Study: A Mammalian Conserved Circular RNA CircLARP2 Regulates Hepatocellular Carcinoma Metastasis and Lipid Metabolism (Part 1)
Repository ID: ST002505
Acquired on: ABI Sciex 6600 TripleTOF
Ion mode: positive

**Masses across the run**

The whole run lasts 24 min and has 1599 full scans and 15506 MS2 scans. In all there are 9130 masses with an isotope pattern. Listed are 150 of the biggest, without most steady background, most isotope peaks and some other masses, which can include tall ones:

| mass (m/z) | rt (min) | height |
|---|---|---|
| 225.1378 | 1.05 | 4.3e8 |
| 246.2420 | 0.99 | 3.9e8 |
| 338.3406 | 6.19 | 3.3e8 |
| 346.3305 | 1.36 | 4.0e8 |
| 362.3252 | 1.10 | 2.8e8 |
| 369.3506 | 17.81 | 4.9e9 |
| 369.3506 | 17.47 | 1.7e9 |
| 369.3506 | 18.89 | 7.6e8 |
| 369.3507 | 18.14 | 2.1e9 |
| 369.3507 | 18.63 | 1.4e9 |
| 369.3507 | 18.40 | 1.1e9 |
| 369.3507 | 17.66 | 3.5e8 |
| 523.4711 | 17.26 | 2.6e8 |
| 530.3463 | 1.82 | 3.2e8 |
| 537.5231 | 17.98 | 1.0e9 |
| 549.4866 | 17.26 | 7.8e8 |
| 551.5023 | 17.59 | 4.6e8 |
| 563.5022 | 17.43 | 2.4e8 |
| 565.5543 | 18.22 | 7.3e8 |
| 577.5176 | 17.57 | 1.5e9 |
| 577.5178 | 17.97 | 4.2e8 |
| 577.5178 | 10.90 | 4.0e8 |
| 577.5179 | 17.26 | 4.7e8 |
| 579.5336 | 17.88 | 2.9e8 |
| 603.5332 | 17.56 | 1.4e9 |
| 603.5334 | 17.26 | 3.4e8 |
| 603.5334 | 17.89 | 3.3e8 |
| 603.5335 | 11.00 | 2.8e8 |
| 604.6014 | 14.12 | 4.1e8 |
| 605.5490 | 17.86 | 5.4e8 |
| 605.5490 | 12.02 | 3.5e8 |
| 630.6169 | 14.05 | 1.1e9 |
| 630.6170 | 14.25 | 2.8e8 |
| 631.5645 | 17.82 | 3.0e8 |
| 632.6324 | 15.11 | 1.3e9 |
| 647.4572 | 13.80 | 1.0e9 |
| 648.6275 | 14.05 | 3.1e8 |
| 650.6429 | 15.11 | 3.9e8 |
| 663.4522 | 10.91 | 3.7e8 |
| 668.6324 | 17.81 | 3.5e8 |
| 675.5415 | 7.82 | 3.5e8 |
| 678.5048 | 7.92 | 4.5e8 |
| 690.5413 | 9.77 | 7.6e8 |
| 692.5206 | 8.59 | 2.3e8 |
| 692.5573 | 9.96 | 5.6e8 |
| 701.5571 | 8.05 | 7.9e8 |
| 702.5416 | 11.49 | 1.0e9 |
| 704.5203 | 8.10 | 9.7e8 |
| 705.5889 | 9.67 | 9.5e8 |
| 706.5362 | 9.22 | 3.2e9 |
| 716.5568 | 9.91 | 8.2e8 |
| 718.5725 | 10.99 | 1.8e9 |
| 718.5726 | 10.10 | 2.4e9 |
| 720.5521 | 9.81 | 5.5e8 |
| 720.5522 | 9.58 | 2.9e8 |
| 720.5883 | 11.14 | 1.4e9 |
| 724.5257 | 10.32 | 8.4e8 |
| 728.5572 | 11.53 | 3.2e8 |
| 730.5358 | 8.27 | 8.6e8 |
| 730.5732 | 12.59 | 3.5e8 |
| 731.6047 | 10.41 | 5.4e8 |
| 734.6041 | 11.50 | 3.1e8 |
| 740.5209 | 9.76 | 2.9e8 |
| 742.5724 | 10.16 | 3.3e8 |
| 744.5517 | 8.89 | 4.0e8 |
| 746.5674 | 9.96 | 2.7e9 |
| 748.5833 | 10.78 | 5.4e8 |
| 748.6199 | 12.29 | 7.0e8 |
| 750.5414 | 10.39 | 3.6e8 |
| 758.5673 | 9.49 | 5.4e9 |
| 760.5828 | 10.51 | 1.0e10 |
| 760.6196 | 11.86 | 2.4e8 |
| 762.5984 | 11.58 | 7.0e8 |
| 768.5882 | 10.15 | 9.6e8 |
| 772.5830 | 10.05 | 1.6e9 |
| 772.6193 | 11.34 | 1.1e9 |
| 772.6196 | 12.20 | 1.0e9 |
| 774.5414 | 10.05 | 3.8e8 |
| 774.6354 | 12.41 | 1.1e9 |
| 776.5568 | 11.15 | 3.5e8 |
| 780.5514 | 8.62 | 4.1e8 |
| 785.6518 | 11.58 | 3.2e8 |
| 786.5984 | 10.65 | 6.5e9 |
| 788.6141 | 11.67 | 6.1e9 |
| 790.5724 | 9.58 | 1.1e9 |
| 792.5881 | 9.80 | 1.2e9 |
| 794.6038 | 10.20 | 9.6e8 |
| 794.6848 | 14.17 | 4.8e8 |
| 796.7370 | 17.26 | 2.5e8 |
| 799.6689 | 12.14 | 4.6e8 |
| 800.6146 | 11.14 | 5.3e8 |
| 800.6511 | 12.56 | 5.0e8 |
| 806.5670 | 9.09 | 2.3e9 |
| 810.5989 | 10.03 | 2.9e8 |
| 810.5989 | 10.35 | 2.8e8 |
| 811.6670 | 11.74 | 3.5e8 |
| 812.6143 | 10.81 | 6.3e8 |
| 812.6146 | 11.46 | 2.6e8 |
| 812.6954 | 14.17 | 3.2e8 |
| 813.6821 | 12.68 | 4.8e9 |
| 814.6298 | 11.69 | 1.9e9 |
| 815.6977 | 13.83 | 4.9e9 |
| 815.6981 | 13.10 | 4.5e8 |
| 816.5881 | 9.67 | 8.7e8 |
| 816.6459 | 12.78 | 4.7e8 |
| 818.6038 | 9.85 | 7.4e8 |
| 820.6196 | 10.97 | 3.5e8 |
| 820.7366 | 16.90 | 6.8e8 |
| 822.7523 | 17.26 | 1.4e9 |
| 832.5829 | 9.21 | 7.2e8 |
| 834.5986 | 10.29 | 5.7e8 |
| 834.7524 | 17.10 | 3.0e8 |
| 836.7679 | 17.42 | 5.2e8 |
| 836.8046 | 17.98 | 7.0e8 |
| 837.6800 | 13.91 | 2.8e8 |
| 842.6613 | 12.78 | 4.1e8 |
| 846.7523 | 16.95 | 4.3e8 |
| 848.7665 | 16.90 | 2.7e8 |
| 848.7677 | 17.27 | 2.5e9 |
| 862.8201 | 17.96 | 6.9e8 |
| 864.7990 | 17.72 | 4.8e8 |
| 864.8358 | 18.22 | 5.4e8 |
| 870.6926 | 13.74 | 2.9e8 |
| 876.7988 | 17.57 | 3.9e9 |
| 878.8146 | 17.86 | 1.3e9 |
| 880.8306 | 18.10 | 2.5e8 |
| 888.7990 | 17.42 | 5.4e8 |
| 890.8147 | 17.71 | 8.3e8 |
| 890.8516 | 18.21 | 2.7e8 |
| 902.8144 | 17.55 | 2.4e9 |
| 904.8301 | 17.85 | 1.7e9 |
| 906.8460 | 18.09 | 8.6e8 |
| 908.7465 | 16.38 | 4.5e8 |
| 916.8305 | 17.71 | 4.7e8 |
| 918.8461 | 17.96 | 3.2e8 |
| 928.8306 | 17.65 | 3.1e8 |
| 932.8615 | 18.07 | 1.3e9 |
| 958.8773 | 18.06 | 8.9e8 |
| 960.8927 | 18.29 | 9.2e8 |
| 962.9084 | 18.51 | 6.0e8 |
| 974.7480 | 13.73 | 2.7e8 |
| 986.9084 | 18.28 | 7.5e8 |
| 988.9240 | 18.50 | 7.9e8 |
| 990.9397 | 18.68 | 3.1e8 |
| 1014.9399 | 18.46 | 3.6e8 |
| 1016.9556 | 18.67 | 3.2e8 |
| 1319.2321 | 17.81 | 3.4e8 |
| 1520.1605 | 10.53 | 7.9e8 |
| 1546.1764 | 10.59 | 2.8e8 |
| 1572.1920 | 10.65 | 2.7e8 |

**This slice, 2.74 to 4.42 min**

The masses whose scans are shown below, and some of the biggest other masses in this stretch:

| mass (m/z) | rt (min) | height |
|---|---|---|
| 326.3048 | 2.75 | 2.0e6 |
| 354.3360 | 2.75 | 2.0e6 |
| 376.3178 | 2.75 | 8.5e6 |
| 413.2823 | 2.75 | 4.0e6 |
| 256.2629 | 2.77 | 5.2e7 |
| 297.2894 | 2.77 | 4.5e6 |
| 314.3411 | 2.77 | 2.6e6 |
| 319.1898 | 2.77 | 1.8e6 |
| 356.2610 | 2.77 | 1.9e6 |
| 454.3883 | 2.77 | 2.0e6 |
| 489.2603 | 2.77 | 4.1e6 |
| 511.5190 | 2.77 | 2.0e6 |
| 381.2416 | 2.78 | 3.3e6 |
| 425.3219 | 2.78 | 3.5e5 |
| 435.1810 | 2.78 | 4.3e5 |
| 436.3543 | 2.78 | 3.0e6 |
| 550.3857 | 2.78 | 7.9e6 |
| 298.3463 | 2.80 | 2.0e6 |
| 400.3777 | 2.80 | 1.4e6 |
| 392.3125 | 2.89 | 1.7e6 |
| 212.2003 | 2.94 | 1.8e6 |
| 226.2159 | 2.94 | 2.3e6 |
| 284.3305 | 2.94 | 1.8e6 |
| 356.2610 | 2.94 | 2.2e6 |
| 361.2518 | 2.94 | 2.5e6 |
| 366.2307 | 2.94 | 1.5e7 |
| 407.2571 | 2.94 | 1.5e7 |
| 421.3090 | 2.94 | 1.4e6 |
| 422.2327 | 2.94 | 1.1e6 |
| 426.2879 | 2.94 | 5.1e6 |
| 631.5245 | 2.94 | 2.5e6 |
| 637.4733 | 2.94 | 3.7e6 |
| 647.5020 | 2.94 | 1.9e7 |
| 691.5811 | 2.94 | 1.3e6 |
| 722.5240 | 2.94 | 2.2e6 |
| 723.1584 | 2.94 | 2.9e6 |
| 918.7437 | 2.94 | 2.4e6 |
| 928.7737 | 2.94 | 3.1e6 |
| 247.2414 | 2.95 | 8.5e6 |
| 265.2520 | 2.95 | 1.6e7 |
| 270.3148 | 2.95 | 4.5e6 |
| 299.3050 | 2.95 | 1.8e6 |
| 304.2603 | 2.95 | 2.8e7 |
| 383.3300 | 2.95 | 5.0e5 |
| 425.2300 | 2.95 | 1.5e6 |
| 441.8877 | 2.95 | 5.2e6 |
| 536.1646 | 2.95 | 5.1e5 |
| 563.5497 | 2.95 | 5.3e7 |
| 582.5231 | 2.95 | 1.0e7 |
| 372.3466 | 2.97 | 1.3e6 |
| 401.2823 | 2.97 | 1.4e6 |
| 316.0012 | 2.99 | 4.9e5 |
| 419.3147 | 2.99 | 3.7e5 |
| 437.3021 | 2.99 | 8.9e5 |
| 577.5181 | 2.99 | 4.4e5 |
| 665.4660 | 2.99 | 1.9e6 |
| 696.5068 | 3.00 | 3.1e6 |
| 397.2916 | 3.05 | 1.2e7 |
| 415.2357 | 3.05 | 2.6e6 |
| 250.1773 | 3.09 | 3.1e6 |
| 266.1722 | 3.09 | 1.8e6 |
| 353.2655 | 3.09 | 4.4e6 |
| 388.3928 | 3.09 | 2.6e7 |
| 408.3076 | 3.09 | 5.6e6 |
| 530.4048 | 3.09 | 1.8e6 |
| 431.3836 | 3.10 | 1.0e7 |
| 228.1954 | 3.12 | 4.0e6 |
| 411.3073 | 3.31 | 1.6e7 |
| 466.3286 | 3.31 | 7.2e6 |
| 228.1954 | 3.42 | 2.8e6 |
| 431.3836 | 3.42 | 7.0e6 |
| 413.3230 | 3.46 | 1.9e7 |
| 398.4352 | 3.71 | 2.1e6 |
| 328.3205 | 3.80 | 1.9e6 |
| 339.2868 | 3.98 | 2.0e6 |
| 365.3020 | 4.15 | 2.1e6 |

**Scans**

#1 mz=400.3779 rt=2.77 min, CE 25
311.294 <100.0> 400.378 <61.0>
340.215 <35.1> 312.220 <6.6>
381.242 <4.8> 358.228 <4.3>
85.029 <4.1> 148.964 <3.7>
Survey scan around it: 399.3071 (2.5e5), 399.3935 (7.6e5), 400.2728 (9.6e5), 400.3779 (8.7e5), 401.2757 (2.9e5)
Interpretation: Best ion formula, uncertain: C24H50NO3+. The spectrum may be mixed.
Fragment ions:
  85.029: C4H5O2+
  311.294: C20H39O2+ loss of C4H11NO
  400.378: C24H50NO3+ precursor
Structure candidates for C24H50NO3 [M]+, most likely first:
  2-hydroxyethyl-dimethyl-(2-octadecanoyloxyethyl)azanium, CCCCCCCCCCCCCCCCCC(=O)OCC[N+](C)(C)CCO, p=0.40
  none of these, p=0.60

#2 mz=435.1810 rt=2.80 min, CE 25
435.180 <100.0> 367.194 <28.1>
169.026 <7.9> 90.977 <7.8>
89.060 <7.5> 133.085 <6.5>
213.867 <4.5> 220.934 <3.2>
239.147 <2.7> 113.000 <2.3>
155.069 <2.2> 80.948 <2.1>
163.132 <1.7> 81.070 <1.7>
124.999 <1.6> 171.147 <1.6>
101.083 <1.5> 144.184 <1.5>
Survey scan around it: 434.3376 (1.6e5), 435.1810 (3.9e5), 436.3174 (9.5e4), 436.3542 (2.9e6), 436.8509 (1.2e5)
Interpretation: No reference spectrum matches. No confident formula. By mass alone: 163.132 C8H19O3+, 101.083 C3H9N4+, 89.060 C4H9O2+, 81.070 C6H9+. Possible markers: 89.060 (polyethylene glycol unit).

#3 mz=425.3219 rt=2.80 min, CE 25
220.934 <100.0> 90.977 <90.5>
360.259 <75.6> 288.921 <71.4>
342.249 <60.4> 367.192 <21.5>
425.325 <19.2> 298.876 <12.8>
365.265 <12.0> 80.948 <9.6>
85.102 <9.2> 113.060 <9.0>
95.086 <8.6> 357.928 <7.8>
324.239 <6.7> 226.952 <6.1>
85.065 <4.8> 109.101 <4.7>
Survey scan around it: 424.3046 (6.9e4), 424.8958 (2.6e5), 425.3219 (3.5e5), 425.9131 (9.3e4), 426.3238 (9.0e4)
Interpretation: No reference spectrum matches. No confident formula. By mass alone: 113.060 C6H9O2+, 95.086 C7H11+, 85.102 C6H13+.

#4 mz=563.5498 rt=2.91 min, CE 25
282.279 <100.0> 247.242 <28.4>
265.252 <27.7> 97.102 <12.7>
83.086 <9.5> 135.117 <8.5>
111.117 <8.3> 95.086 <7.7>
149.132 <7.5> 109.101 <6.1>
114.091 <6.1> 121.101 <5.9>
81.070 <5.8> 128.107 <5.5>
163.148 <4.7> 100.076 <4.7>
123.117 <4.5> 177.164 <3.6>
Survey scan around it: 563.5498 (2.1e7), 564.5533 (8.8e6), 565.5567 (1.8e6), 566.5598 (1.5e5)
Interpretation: Composition C36H71N2O2+; not identified further.
Fragment ions:
  81.070: C6H9+
  83.086: C6H11+
  95.086: C7H11+
  97.102: C7H13+
  100.076: C5H10NO+
  109.101: C8H13+
  111.117: C8H15+
  114.091: C6H12NO+
  121.101: C9H13+
  123.117: C9H15+
  128.107: C7H14NO+
  135.117: C10H15+
  149.132: C11H17+
  163.148: C12H19+
  247.242: C18H31+
  265.252: C18H33O+
  282.279: C18H36NO+

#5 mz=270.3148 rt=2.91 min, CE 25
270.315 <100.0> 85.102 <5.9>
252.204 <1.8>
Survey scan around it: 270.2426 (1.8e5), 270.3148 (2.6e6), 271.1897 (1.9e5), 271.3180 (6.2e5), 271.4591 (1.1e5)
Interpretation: Composition C18H40N+; not identified further. Class: Organonitrogen compounds.
Fragment ions:
  85.102: C6H13+
  270.315: C18H40N+ precursor

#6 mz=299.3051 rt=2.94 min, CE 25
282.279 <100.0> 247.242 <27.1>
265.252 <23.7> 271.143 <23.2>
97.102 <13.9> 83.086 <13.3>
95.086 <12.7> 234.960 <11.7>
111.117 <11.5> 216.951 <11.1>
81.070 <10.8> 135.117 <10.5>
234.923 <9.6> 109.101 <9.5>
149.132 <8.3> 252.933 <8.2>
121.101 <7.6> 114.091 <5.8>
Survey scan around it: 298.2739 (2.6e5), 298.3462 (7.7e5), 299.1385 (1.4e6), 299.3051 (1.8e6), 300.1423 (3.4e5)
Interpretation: Composition C18H39N2O+; not identified further.
Fragment ions:
  81.070: C6H9+
  83.086: C6H11+
  95.086: C7H11+
  97.102: C7H13+
  109.101: C8H13+
  111.117: C8H15+
  114.091: C6H12NO+
  121.101: C9H13+
  135.117: C10H15+
  149.132: C11H17+
  282.279: C18H36NO+ loss of NH3

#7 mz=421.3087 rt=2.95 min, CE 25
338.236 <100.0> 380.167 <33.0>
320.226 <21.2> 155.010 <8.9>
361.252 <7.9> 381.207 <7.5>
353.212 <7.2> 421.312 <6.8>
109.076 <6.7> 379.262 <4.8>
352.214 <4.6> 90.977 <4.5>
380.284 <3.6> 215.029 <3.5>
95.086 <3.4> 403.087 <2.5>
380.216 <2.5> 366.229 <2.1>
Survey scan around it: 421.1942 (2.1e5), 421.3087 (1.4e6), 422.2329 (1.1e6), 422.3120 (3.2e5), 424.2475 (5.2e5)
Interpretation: Best ion formula, uncertain: C24H46KO3+. This ion alone may not settle the call.

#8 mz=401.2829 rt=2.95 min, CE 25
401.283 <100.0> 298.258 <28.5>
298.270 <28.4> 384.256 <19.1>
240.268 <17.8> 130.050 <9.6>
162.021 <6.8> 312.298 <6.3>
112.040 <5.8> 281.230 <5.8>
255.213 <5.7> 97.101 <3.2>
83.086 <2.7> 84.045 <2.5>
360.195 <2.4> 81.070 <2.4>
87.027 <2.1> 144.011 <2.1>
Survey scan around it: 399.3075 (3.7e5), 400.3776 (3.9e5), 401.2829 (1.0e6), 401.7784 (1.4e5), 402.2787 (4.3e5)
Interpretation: C21H41N2O3S+; most likely C21H40N2O3S as [M+H]+. No structure assigned.
Fragment ions:
  81.070: C6H9+
  83.086: C6H11+
  84.045: C4H6NO+
  87.027: C4H7S+
  97.101: C7H13+
  112.040: C5H6NO2+
  130.050: C5H8NO3+
  144.011: C5H6NO2S+
  240.268: C16H34N+
  255.213: C16H31S+
  281.230: C18H33S+
  384.256: C21H38NO3S+ loss of NH3
  401.283: C21H41N2O3S+ precursor
Structure candidates for C21H40N2O3S [M+H]+, most likely first:
  CCCCCCCCCCCCCCCC1NC(C(=O)NCC(=O)O)CS1 (in silico), p=0.21
  none of these, p=0.79

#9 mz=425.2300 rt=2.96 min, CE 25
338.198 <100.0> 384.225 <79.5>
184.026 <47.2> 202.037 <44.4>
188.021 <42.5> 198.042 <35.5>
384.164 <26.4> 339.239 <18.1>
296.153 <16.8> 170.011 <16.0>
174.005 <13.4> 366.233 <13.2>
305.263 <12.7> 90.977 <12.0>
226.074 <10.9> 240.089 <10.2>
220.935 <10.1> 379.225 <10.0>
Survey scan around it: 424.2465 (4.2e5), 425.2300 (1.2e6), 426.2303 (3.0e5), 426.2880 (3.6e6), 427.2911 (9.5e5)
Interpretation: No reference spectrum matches. No confident formula. Mass differences fit CH2O2 to 379.225.

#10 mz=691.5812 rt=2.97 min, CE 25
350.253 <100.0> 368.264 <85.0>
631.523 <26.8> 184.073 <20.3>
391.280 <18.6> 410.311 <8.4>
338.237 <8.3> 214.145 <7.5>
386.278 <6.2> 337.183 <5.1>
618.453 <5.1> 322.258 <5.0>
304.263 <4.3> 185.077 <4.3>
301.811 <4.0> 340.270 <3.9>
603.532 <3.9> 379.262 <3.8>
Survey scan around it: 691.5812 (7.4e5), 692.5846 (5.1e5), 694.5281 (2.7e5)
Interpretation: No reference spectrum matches. Tentative formulas, best first: C38H79N2O8+ 0.20.

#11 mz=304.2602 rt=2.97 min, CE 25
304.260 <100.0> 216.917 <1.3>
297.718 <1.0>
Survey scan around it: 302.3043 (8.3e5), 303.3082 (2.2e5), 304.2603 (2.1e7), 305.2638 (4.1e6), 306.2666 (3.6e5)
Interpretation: Appears at about the same time as scan 6, and together they fit one molecule, C18H35NO, as [M+NH4]+ there and [M+Na]+ here. The ion is then C18H35NNaO+.

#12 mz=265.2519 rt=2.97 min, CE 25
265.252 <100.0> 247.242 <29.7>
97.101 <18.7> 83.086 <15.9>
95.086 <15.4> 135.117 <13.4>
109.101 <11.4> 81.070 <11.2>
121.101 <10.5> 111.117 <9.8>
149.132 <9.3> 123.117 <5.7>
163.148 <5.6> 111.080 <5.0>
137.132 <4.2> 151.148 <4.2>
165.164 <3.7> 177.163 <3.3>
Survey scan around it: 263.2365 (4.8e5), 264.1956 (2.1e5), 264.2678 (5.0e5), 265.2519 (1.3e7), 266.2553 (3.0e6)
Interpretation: Elutes with scan 4, whose fragments include this mass, so it may be a piece formed before the scan. From this scan alone: Composition C18H33O+; not identified further.
Fragment ions:
  81.070: C6H9+
  83.086: C6H11+
  95.086: C7H11+
  97.101: C7H13+
  109.101: C8H13+
  111.080: C7H11O+
  111.117: C8H15+
  121.101: C9H13+
  123.117: C9H15+
  135.117: C10H15+
  137.132: C10H17+
  149.132: C11H17+
  151.148: C11H19+
  163.148: C12H19+
  165.164: C12H21+
  177.163: C13H21+ loss of C5H12O
  247.242: C18H31+ loss of H2O
  265.252: C18H33O+ precursor

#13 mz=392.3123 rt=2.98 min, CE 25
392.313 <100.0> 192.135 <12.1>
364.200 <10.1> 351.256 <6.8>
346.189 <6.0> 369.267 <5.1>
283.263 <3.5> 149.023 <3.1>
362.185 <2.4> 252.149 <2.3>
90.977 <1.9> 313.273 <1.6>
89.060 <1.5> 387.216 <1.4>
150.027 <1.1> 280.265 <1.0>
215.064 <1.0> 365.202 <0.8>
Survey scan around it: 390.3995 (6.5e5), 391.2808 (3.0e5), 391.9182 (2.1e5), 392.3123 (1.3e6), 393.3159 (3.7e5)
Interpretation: Best ion formula, uncertain: C22H43NNaO3+. This ion alone may not settle the call.

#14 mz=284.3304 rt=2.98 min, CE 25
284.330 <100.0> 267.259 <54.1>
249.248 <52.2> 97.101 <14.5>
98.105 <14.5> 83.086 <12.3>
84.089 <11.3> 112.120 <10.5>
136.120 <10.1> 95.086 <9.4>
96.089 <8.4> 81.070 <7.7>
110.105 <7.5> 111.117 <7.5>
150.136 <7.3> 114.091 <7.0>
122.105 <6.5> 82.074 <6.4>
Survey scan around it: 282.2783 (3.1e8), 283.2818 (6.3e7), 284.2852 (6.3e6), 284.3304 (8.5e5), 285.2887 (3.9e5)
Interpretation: Best ion formula, uncertain: C19H42N+. A better scan would help confirm this. The spectrum may be mixed.

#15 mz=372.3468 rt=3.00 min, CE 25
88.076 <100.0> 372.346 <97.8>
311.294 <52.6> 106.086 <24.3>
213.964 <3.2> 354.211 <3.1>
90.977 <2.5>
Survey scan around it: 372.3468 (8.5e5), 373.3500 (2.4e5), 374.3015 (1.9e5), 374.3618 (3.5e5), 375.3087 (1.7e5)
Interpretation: C22H46NO3+; most likely C22H45NO3 as [M+H]+. No structure assigned. Class: Fatty Acyls.
Fragment ions:
  88.076: C4H10NO+
  106.086: C4H12NO2+
  311.294: C20H39O2+ loss of C2H7NO
  372.346: C22H46NO3+ precursor
Structure candidates for C22H45NO3 [M+H]+, most likely first:
  N,N-bis(2-hydroxyethyl)octadecanamide, CCCCCCCCCCCCCCCCCC(=O)N(CCO)CCO, p=0.28
  2-(2-hydroxyethylamino)ethyl octadecanoate, CCCCCCCCCCCCCCCCCC(=O)OCCNCCO, p=0.24
  none of these, p=0.48

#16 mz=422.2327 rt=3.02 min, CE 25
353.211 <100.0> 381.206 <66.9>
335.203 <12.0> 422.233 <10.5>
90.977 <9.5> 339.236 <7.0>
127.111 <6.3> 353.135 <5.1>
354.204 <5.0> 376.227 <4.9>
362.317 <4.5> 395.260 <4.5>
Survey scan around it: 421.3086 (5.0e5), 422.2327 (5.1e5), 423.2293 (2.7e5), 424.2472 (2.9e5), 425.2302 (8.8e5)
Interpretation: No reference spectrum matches. Tentative formulas, best first: C26H32NO4+ 0.43. By mass alone: 127.111 C8H15O+.

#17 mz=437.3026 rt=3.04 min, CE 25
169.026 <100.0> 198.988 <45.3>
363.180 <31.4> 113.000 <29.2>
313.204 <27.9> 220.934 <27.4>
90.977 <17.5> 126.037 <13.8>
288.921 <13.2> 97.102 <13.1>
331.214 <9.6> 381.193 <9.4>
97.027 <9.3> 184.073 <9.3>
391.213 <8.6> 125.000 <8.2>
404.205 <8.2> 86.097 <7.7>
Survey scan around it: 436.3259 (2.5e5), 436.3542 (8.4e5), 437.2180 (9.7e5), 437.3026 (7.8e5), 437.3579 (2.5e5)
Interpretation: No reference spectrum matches. No confident formula. By mass alone: 97.102 C7H13+, 86.097 C5H12N+. The spectrum may be mixed.

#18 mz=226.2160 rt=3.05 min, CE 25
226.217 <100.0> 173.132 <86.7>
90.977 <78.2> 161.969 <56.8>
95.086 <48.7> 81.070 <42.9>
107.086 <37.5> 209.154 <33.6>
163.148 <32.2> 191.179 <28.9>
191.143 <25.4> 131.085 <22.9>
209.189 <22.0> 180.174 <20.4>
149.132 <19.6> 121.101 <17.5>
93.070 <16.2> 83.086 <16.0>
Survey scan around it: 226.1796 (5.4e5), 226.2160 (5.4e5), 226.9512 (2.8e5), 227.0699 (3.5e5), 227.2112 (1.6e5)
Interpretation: Composition C14H28NO+; not identified further. The spectrum may be mixed.

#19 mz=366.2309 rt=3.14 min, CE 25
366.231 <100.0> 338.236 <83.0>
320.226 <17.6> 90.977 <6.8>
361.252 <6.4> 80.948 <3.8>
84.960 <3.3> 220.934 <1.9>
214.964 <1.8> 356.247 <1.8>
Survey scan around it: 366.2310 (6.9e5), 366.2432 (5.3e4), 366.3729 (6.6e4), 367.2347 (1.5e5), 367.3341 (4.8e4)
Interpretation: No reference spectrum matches. No confident formula. Mass differences fit CO to 338.236, CH2O2 to 320.226.

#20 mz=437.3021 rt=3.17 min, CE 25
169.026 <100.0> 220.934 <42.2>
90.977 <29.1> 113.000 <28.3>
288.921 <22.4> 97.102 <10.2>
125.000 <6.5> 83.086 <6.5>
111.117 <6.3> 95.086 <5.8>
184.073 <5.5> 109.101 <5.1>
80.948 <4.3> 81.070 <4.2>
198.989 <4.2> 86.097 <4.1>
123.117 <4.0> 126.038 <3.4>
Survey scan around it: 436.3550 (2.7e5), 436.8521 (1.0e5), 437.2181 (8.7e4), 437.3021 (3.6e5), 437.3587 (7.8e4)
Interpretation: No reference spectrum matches. No confident formula. By mass alone: 111.117 C8H15+, 109.101 C8H13+, 97.102 C7H13+, 95.086 C7H11+, 83.086 C6H11+.

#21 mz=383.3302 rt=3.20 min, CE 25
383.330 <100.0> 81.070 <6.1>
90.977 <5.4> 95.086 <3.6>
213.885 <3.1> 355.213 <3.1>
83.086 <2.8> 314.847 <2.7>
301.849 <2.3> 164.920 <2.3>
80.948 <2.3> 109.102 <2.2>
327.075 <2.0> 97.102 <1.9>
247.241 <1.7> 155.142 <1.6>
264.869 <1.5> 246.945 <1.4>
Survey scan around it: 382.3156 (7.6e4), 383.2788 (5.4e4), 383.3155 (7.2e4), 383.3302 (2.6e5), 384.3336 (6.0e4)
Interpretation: Best ion formula, uncertain: C27H43O+. This spectrum alone may not be enough to confirm it.

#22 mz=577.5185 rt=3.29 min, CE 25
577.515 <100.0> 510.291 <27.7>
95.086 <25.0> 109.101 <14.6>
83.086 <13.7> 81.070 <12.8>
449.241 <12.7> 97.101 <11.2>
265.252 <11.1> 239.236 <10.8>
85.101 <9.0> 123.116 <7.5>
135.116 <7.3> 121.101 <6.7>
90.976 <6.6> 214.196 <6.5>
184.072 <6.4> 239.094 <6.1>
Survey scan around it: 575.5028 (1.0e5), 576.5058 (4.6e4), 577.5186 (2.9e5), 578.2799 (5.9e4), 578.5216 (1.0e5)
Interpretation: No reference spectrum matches. No confident formula. By mass alone: 109.101 C8H13+, 97.101 C7H13+, 95.086 C7H11+, 85.101 C6H13+, 83.086 C6H11+, 81.070 C6H9+.

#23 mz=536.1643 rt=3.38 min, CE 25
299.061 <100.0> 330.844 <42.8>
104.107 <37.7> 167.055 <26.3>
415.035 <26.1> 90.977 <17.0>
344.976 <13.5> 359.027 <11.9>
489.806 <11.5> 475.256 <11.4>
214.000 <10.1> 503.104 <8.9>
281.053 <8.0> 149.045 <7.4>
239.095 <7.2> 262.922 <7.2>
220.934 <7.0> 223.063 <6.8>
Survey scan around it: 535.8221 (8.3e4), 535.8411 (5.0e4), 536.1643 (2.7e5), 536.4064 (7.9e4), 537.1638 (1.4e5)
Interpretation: Likely siloxane background ion.

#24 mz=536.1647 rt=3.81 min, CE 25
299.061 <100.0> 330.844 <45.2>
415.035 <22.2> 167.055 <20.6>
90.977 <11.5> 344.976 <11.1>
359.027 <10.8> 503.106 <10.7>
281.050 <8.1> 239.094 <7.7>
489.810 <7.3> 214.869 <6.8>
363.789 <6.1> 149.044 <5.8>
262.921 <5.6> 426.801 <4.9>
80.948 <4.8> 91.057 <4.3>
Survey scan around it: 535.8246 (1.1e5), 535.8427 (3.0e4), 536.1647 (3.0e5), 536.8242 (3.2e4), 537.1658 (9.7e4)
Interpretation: Likely siloxane background ion.

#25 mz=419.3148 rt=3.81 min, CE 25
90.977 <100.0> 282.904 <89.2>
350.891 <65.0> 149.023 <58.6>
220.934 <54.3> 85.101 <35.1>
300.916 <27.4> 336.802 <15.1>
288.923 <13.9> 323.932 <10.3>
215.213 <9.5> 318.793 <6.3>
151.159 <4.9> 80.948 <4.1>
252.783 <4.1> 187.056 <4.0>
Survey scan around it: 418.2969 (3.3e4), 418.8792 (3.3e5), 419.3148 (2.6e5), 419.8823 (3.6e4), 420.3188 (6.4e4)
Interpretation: Composition C26H43O4+; not identified further. Much of the strong signal is not assigned to this ion. The spectrum may be mixed.

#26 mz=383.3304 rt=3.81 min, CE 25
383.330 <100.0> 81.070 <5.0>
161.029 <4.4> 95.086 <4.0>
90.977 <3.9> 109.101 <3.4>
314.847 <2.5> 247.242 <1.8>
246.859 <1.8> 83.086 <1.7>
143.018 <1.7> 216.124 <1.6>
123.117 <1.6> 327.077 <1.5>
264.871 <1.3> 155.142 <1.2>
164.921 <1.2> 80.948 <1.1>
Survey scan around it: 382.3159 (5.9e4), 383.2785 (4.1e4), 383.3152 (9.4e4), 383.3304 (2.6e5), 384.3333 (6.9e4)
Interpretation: Best ion formula, uncertain: C27H43O+. This spectrum alone may not be enough to confirm it.

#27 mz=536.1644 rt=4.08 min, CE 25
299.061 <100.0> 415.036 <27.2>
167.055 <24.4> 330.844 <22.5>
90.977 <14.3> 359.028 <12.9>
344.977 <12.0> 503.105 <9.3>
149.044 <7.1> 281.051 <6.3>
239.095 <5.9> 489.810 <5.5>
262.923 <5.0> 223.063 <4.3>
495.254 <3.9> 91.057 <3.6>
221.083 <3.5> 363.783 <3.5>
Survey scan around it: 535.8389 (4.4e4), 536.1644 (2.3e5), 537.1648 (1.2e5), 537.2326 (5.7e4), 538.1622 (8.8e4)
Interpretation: Likely siloxane background ion.

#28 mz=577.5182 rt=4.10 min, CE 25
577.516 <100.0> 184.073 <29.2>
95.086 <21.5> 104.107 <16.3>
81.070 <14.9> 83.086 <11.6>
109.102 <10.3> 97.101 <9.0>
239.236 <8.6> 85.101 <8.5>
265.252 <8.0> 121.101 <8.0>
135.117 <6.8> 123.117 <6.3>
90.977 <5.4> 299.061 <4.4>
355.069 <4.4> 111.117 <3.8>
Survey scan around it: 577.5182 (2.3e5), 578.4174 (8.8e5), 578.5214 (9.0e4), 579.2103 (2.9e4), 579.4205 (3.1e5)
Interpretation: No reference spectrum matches. No confident formula. By mass alone: 135.117 C10H15+, 123.117 C9H15+, 121.101 C9H13+, 111.117 C8H15+, 109.102 C8H13+, 104.107 C5H14NO+, 97.101 C7H13+, 95.086 C7H11+, 85.101 C6H13+, 83.086 C6H11+, 81.070 C6H9+. Possible markers: 104.107 (choline).

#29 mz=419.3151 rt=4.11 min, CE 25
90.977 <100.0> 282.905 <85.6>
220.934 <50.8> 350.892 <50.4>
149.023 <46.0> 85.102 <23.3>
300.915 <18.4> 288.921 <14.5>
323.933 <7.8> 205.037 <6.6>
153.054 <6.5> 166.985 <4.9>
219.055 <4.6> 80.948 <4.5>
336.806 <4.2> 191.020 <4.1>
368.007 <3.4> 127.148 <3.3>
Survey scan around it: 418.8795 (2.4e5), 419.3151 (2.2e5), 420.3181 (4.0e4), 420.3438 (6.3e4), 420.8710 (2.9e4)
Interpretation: Composition C26H43O4+; not identified further. Much of the strong signal is not assigned to this ion. The spectrum may be mixed.

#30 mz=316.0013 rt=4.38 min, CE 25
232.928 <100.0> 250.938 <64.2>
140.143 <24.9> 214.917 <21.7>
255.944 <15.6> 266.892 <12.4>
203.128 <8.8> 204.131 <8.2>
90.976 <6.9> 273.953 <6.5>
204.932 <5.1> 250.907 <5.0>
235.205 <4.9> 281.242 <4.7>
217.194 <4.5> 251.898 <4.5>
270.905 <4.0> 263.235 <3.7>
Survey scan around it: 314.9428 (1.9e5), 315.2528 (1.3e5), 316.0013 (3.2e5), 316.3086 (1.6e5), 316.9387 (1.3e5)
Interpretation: Likely inorganic or metal-containing ion. The spectrum may be mixed.

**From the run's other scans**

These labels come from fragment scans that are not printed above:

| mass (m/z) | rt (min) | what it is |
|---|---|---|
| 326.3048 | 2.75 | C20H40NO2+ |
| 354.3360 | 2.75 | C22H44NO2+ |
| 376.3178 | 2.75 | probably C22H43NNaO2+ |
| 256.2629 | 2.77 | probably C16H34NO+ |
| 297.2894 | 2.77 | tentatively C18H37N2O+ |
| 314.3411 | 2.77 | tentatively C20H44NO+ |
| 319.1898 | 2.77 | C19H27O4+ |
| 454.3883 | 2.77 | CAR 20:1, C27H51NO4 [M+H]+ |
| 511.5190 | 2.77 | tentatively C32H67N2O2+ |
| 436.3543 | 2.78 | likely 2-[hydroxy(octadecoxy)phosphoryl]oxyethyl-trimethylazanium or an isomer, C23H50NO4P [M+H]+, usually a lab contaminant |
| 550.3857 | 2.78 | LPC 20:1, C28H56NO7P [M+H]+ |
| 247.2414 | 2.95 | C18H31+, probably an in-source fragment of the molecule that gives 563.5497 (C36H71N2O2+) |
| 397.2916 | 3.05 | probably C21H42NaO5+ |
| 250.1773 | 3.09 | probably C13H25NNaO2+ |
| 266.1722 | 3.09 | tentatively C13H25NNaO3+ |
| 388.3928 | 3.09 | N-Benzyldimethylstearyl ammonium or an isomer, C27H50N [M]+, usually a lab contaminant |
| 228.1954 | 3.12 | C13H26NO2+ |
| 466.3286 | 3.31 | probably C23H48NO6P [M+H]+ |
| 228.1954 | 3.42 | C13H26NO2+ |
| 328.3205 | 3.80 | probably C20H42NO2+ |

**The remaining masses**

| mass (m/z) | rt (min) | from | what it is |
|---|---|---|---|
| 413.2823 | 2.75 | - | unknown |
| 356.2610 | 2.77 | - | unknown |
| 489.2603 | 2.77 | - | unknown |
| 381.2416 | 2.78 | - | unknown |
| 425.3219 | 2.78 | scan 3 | unknown |
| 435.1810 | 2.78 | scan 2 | unknown |
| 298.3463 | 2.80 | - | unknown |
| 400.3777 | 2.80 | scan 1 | tentatively C24H50NO3+ (the spectrum may be mixed) |
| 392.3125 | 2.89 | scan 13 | tentatively C22H43NNaO3+ |
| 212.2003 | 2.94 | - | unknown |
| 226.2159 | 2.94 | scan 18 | probably C14H28NO+ (the spectrum may be mixed) |
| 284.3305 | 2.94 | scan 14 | tentatively C19H42N+ (the spectrum may be mixed) |
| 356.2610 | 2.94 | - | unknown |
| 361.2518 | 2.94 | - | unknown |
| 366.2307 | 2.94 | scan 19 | unknown |
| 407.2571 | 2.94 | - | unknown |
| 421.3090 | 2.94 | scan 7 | tentatively C24H46KO3+ |
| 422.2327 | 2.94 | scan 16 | unknown |
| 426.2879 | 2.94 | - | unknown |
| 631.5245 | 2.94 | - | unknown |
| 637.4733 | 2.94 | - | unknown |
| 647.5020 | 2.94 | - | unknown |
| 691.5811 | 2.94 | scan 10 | unknown |
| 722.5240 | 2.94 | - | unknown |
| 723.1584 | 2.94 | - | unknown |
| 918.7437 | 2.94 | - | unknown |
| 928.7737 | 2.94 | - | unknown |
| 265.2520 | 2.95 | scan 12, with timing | C18H33O+, probably an in-source fragment of the molecule that gives 563.5497 (C36H71N2O2+) |
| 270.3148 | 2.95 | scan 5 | C18H40N+ |
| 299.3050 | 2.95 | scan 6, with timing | probably [M+NH4]+ of the molecule that gives 304.2603 (C18H35NO) |
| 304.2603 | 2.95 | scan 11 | probably C18H35NNaO+, which with 299.3050 and 563.5497 fits [M+Na]+ of C18H35NO |
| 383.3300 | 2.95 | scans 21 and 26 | tentatively C27H43O+ |
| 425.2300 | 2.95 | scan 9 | unknown |
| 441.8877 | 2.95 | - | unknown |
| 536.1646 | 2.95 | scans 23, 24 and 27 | probably a siloxane background ion |
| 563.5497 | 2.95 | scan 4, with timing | probably [2M+H]+ of the molecule that gives 304.2603 (C18H35NO) |
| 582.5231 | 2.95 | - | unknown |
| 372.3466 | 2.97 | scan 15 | probably C22H45NO3 [M+H]+ |
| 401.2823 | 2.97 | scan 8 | probably C21H40N2O3S [M+H]+ |
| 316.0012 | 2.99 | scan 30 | probably an inorganic or metal-containing ion |
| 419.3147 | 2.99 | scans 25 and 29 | probably C26H43O4+ (the spectrum may be mixed) |
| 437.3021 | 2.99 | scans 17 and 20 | unknown |
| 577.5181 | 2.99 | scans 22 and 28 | unknown |
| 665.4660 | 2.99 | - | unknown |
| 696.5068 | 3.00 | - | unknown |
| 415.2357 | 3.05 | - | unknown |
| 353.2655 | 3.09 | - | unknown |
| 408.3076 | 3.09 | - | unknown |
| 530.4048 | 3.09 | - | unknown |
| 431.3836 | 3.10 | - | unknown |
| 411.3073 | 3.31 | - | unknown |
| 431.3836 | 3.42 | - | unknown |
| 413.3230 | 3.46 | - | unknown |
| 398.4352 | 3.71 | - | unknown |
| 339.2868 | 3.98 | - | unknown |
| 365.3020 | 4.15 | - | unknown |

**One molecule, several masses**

- At 2.95 min, 3 masses probably come from one molecule, C18H35NO: 304.2603 [M+Na]+, 299.3050 [M+NH4]+ and 563.5497 [2M+H]+.